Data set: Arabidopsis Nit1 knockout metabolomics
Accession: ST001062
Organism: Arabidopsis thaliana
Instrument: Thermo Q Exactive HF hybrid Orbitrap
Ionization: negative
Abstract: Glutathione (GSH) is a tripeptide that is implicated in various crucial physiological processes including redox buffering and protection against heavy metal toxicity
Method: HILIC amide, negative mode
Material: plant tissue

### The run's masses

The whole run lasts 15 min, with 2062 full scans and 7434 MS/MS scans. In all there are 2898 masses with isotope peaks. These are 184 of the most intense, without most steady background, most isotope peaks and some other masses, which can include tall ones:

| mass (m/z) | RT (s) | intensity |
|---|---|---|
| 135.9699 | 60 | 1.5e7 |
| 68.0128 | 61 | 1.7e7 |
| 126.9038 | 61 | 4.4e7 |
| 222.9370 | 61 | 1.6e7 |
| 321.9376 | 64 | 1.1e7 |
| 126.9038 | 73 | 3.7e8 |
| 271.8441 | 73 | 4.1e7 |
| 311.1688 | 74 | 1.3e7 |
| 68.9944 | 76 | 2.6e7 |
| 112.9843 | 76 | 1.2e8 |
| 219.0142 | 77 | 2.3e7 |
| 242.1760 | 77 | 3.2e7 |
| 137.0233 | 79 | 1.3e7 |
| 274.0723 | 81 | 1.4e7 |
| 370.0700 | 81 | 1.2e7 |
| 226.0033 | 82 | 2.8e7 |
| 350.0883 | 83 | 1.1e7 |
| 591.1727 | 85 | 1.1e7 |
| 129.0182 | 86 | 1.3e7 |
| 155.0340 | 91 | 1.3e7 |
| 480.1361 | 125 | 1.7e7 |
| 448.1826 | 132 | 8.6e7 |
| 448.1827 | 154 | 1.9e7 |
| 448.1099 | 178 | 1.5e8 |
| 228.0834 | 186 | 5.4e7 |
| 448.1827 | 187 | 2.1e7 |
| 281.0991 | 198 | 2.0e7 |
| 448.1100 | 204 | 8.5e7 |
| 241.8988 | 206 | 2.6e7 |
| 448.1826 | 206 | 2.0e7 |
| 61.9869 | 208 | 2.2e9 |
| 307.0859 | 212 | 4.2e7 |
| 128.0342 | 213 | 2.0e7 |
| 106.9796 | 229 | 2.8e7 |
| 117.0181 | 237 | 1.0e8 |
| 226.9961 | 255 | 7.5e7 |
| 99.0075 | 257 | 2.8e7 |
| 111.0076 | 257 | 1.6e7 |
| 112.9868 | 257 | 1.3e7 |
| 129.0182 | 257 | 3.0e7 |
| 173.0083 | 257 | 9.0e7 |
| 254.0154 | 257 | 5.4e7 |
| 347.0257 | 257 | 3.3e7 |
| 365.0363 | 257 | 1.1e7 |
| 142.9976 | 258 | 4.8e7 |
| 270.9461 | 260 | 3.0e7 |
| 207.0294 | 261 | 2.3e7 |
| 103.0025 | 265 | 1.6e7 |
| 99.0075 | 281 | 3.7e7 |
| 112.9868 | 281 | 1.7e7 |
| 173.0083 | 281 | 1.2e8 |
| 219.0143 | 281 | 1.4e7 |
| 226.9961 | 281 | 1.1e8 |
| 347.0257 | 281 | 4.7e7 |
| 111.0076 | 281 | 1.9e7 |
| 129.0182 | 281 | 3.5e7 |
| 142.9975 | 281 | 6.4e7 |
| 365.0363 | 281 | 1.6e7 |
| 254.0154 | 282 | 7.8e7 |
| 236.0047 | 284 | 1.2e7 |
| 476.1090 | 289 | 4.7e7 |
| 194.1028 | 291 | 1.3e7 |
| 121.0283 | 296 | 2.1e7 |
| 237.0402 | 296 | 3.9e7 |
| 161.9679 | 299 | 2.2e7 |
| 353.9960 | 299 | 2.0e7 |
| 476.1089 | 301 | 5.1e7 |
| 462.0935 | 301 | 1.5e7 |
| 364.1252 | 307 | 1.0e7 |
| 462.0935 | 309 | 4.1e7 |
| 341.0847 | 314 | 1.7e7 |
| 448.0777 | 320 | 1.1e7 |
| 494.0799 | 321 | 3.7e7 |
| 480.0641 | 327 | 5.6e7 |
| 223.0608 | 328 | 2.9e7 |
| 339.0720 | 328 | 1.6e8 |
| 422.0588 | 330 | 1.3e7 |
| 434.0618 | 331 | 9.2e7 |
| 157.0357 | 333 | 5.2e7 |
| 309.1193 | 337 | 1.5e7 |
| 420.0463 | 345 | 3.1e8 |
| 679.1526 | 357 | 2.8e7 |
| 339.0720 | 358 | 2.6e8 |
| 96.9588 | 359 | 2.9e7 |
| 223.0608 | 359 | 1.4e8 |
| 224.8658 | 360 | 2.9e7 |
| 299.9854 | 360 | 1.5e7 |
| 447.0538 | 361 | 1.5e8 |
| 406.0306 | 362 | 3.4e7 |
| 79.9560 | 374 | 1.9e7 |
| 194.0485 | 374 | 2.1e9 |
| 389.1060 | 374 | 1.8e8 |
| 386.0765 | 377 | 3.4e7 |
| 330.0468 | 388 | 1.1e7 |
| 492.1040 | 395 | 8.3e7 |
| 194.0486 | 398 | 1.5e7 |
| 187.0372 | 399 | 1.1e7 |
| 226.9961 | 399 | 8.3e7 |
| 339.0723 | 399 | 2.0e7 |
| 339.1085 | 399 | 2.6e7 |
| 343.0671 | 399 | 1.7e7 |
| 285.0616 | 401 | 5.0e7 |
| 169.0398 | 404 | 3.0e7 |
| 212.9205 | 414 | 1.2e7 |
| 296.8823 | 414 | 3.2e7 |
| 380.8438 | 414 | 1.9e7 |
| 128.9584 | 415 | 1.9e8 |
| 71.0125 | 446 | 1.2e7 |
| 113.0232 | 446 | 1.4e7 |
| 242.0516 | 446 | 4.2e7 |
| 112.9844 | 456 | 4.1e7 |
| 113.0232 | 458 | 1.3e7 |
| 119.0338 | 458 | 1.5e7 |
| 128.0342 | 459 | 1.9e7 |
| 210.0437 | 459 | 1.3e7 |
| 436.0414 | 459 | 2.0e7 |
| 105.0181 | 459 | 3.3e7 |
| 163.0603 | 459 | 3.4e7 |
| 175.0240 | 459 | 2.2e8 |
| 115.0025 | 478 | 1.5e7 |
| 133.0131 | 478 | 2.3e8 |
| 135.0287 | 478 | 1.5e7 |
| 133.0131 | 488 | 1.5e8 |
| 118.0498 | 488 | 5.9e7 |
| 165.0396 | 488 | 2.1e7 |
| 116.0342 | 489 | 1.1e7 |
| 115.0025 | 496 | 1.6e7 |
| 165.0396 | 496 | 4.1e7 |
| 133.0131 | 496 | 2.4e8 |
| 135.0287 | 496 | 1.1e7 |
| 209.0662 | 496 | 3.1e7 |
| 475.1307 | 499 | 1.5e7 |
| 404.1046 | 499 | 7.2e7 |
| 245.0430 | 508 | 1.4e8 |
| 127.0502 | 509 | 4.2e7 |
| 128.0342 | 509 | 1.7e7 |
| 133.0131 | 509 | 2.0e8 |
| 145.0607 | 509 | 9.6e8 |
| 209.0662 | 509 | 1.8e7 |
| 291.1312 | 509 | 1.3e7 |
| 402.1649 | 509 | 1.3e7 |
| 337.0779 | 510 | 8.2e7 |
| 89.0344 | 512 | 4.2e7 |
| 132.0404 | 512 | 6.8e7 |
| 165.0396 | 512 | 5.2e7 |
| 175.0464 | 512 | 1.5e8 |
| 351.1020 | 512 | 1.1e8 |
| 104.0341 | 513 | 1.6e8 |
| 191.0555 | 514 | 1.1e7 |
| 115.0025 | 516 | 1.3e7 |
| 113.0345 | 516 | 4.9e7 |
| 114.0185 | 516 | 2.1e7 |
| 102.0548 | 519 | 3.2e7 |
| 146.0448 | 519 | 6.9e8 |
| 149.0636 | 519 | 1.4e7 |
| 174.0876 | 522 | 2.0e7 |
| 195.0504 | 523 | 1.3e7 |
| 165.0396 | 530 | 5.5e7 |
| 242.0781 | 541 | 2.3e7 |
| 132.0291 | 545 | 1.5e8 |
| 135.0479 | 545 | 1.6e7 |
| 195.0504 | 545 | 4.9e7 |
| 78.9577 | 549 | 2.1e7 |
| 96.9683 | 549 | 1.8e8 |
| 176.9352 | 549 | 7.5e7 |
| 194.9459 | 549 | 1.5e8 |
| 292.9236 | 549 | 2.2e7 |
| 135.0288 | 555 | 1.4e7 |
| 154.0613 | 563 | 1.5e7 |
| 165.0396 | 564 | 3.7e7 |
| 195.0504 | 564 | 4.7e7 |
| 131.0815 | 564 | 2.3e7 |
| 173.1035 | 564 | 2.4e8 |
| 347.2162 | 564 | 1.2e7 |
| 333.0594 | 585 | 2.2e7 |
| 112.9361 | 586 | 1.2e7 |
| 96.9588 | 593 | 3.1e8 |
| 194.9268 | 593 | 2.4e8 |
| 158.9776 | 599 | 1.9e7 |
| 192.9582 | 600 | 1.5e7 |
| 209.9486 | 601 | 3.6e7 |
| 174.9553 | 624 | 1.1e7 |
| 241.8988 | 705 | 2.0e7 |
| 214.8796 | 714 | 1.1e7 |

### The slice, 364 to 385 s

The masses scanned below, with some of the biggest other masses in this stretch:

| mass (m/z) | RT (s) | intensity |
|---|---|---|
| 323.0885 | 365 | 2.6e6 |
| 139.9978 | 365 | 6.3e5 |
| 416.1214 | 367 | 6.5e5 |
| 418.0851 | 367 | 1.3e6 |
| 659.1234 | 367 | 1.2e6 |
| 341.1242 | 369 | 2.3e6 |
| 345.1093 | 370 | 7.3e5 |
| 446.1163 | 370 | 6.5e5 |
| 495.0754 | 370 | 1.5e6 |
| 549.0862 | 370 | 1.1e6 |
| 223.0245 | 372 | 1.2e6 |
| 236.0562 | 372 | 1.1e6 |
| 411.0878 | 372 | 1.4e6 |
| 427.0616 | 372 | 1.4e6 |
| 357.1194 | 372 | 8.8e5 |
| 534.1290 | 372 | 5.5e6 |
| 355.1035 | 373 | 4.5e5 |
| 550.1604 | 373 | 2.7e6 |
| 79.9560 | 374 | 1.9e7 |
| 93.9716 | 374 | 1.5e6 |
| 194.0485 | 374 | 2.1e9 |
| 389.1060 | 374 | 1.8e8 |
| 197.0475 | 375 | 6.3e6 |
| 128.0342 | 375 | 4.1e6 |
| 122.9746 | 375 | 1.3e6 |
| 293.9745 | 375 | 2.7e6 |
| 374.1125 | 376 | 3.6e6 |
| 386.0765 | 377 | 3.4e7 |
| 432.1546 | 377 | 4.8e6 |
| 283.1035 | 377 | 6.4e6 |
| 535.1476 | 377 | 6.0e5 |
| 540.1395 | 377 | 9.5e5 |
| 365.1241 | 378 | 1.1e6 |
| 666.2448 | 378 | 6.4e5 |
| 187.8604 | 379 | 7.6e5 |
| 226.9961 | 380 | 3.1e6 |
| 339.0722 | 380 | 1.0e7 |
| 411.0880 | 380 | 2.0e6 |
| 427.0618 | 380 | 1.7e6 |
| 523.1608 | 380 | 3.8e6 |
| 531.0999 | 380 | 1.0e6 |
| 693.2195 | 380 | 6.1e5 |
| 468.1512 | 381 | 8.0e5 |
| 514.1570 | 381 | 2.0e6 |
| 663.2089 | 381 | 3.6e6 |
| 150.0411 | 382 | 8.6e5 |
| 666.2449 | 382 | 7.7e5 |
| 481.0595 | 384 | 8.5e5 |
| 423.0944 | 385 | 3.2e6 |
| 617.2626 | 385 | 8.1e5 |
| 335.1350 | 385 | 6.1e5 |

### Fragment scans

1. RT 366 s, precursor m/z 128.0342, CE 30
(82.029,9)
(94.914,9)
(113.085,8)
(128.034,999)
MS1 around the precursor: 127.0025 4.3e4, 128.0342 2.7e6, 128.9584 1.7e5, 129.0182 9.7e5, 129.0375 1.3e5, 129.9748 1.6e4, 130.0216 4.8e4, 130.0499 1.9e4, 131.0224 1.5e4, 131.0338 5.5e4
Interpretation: Best ion formula, uncertain: C5H6NO3-.

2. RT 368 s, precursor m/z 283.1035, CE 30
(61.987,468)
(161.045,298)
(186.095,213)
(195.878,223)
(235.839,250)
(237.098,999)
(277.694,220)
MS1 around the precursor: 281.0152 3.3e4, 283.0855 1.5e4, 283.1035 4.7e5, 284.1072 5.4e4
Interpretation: Composition C10H19O9-; not identified further. A better scan would help confirm this.

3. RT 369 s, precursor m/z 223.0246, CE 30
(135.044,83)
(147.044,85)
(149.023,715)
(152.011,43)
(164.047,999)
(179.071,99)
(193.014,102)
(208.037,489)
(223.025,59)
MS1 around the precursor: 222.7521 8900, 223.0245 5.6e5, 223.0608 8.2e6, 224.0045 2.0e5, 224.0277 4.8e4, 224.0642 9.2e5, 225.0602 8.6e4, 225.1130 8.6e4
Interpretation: Likely formula C10H8O6 ([M-H]-, ion C10H7O6-). Much of the strong signal is not assigned to this ion. The spectrum may be mixed.

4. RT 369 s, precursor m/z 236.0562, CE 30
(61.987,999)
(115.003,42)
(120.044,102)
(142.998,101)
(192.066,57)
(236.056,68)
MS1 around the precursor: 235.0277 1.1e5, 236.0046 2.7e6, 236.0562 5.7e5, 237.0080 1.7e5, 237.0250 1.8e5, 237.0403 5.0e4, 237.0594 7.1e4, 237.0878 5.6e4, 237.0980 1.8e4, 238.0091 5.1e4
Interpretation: Composition C11H10NO5-; not identified further. Confidence 0.99.
Fragment ions: 115.003 C4H3O4-; 120.044 C7H6NO-; 142.998 C5H3O5- (loss of C6H7N); 192.066 C10H10NO3- (loss of CO2); 236.056 C11H10NO5- (precursor)

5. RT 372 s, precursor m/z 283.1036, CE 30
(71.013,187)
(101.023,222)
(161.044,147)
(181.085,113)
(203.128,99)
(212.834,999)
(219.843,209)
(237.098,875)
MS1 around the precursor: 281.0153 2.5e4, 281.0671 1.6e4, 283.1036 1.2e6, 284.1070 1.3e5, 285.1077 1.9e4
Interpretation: Composition C10H19O9-; not identified further. A better scan would help confirm this.

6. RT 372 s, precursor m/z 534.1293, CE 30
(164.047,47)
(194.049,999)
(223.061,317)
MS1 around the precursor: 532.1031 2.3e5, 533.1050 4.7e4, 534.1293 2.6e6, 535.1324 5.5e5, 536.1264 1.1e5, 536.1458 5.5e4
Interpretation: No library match. Formula candidates: C21H28NO13S- 0.57. The first would be C21H29NO13S as [M-H]-.

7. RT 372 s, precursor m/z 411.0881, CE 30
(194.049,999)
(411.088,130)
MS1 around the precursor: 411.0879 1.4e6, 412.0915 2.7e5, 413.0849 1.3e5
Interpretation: Best ion formula, uncertain: C12H24N2NaO8S2-. This ion alone may not settle the call. Confidence 0.81.
Fragment ions: 194.049 C6H12NO4S-; 411.088 C12H24N2NaO8S2- (precursor)

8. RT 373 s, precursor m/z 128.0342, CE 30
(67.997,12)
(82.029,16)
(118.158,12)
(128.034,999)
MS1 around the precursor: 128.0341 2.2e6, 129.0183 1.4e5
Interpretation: Best ion formula, uncertain: C5H6NO3-.

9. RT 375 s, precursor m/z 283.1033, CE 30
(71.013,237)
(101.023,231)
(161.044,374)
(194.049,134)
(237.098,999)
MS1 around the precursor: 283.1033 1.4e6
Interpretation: Composition C10H19O9-; not identified further.

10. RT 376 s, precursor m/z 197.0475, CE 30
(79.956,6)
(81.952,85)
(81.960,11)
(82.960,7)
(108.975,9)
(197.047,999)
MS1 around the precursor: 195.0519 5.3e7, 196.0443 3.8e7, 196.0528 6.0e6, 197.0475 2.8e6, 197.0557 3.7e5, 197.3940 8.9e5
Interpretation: Reads as inorganic or metal-containing ion. Confidence 0.80.

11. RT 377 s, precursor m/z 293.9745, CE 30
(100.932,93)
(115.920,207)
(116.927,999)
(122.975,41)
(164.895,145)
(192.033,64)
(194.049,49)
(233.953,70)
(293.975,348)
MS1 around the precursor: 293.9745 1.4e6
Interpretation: Reads as inorganic or metal-containing ion. Confidence 0.80.

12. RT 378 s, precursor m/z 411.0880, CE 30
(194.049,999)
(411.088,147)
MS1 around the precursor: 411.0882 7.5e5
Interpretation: Best ion formula, uncertain: C12H24N2NaO8S2-. This ion alone may not settle the call. Confidence 0.83.
Fragment ions: 194.049 C6H12NO4S-; 411.088 C12H24N2NaO8S2- (precursor)

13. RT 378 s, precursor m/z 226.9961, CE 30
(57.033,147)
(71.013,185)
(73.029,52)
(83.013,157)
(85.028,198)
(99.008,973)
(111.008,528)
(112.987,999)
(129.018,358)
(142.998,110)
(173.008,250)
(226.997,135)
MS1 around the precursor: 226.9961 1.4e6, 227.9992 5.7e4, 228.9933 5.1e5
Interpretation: Likely formula C6H9ClO7 ([M-H]-, ion C6H8ClO7-). Confidence 0.81.
Chance of each structure: O=C1OC(C(O)CO)C2(O)OC12O as [M+Cl]- (8%); 5-[(1S)-1,2-dihydroxyethyl]-4-hydroperoxyoxolane-2,3-dione, O=C1OC(C(O)CO)C(OO)C1=O as [M+Cl]- (7%); 5-[(1S)-1,2-dihydroxyethyl]-3,3-dihydroxyoxolane-2,4-dione, O=C1OC(C(O)CO)C(=O)C1(O)O as [M+Cl]- (6%); O=C(O)C(O)C(O)C(Cl)C(O)C(=O)O as [M-H]- (in silico) (4%); not listed (75%)
Fragment ions: 57.033 C3H5O-; 71.013 C3H3O2-; 73.029 C3H5O2-; 83.013 C4H3O2-; 85.028 C4H5O2-; 99.008 C4H3O3-; 111.008 C5H3O3-; 112.987 C4HO4-; 129.018 C5H5O4- (loss of CH3ClO3); 142.998 C5H3O5-; 173.008 C6H5O6-; 226.997 C6H8ClO7- (precursor)

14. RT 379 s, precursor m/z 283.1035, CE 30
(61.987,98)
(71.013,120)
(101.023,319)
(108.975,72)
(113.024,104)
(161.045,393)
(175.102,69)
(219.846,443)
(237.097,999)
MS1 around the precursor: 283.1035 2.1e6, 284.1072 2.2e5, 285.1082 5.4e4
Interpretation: Composition C10H19O9-; not identified further. Confidence 0.99.
Fragment ions: 71.013 C3H3O2-; 101.023 C4H5O3-; 113.024 C5H5O3-; 161.045 C6H9O5-; 237.097 C9H17O7- (loss of CH2O2)

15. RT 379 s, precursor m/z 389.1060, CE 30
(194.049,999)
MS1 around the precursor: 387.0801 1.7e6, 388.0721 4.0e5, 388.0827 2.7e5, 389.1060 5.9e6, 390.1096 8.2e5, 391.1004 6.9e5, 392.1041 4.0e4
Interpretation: Best ion formula, uncertain: C12H25N2O8S2-. Confidence 0.85.
Fragment ions: 194.049 C6H12NO4S-

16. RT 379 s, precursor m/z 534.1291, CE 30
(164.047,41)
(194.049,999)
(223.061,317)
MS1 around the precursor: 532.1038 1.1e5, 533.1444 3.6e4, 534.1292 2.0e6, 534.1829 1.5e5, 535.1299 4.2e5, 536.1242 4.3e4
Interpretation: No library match. Formula candidates: C21H28NO13S- 0.57. The first would be C21H29NO13S as [M-H]-.

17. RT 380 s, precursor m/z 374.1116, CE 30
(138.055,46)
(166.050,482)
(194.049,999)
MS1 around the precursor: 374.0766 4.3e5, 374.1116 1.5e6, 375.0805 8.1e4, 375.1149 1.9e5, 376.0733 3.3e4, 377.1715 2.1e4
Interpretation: Likely magnesium adduct ion: MgC12H22N4O6S-. Confidence 0.54.

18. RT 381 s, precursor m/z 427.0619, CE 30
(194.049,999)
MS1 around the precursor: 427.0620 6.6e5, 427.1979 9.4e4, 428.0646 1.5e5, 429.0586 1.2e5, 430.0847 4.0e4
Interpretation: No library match. Formula candidates: C17H19N2O7S2- 0.09.

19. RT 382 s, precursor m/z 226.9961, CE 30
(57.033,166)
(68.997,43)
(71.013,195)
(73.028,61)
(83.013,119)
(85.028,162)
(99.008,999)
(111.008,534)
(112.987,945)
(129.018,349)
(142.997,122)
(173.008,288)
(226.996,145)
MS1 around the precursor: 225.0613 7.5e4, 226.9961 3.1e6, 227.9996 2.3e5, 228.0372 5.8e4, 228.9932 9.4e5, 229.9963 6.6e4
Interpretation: Likely formula C6H9ClO7 ([M-H]-, ion C6H8ClO7-). Confidence 0.81.
Chance of each structure: O=C1OC(C(O)CO)C2(O)OC12O as [M+Cl]- (8%); 5-[(1S)-1,2-dihydroxyethyl]-4-hydroperoxyoxolane-2,3-dione, O=C1OC(C(O)CO)C(OO)C1=O as [M+Cl]- (7%); 5-[(1S)-1,2-dihydroxyethyl]-3,3-dihydroxyoxolane-2,4-dione, O=C1OC(C(O)CO)C(=O)C1(O)O as [M+Cl]- (6%); O=C(O)C(O)C(O)C(Cl)C(O)C(=O)O as [M-H]- (in silico) (4%); not listed (75%)
Fragment ions: 57.033 C3H5O-; 68.997 C3HO2-; 71.013 C3H3O2-; 73.028 C3H5O2-; 83.013 C4H3O2-; 85.028 C4H5O2-; 99.008 C4H3O3-; 111.008 C5H3O3-; 112.987 C4HO4-; 129.018 C5H5O4- (loss of CH3ClO3); 142.997 C5H3O5-; 173.008 C6H5O6-; 226.996 C6H8ClO7- (precursor)

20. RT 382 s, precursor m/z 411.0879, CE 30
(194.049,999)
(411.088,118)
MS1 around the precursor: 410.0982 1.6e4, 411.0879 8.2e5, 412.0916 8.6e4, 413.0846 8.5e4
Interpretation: Best ion formula, uncertain: C12H24N2NaO8S2-. This ion alone may not settle the call. Confidence 0.83.
Fragment ions: 194.049 C6H12NO4S-; 411.088 C12H24N2NaO8S2- (precursor)

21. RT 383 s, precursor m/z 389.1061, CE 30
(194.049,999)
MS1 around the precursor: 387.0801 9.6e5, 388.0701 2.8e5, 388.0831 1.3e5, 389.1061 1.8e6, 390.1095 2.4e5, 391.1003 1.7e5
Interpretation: Best ion formula, uncertain: C12H25N2O8S2-. Confidence 0.85.
Fragment ions: 194.049 C6H12NO4S-

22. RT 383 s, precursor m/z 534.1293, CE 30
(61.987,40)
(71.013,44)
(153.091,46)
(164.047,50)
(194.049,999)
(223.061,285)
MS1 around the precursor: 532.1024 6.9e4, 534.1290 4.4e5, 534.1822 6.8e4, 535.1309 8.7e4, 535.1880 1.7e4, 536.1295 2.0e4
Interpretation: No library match. Formula candidates: C21H28NO13S- 0.56. The first would be C21H29NO13S as [M-H]-. Assuming C21H28NO13S-: fragments: 194.049 C6H12NO4S-, 153.091 C9H13O2-, 71.013 C3H3O2-.

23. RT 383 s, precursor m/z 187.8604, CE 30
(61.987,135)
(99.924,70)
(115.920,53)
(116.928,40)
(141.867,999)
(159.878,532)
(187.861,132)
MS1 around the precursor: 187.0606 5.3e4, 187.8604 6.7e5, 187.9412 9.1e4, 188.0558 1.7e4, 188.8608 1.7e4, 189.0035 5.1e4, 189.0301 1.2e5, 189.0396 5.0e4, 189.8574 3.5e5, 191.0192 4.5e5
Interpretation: Reads as inorganic or metal-containing ion. Confidence 0.80.

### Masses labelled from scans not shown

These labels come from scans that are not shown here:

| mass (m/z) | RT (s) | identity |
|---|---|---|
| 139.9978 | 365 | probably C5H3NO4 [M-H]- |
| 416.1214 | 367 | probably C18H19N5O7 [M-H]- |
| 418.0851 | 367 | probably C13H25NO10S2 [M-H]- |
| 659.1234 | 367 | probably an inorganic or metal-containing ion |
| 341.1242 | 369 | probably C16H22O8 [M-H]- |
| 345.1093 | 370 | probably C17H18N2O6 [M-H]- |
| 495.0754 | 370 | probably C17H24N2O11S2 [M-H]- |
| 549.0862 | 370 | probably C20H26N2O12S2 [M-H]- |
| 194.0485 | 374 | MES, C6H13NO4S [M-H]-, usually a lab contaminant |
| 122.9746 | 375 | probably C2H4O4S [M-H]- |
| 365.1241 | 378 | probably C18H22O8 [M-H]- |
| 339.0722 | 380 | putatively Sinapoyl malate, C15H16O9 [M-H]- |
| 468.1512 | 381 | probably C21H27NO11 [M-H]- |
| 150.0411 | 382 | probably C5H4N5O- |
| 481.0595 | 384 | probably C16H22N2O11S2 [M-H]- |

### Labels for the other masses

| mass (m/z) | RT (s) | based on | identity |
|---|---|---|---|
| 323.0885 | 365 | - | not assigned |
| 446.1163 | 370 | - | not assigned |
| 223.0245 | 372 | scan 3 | probably C10H8O6 [M-H]- (the spectrum may be mixed) |
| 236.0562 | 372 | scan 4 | C11H10NO5- |
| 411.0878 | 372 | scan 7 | tentatively C12H24N2NaO8S2- |
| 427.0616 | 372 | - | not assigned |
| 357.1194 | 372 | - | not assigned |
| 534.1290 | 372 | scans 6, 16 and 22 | not assigned |
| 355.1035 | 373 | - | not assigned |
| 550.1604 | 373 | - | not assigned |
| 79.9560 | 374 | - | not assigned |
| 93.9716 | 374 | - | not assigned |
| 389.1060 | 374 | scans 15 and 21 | tentatively C12H25N2O8S2- |
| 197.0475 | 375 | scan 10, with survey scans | probably an isotope peak of 194.0485 |
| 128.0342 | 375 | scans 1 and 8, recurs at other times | tentatively C5H6NO3- (perhaps background, or a peak's tail) |
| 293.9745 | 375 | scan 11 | probably an inorganic or metal-containing ion |
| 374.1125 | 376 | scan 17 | probably a magnesium adduct ion |
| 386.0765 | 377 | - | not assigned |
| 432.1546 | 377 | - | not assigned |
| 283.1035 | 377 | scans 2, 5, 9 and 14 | probably C10H19O9- |
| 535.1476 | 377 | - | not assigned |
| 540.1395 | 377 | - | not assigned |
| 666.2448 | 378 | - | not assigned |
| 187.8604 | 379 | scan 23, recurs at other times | probably an inorganic or metal-containing ion (perhaps background, or a peak's tail) |
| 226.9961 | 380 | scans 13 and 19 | probably C6H9ClO7 [M-H]- |
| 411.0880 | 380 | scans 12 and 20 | tentatively C12H24N2NaO8S2- |
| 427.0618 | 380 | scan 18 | not assigned |
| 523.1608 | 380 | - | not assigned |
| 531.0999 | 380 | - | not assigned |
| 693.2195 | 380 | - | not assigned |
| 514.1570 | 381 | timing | probably [M+HCOO]- of the molecule that gives 468.1512 (C21H27NO11) |
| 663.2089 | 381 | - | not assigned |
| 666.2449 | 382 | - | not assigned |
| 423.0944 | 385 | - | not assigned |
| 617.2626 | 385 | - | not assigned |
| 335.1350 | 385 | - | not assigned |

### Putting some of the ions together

- At 381 s, 2 masses probably come from one molecule, C21H27NO11: 468.1512 [M-H]- and 514.1570 [M+HCOO]-.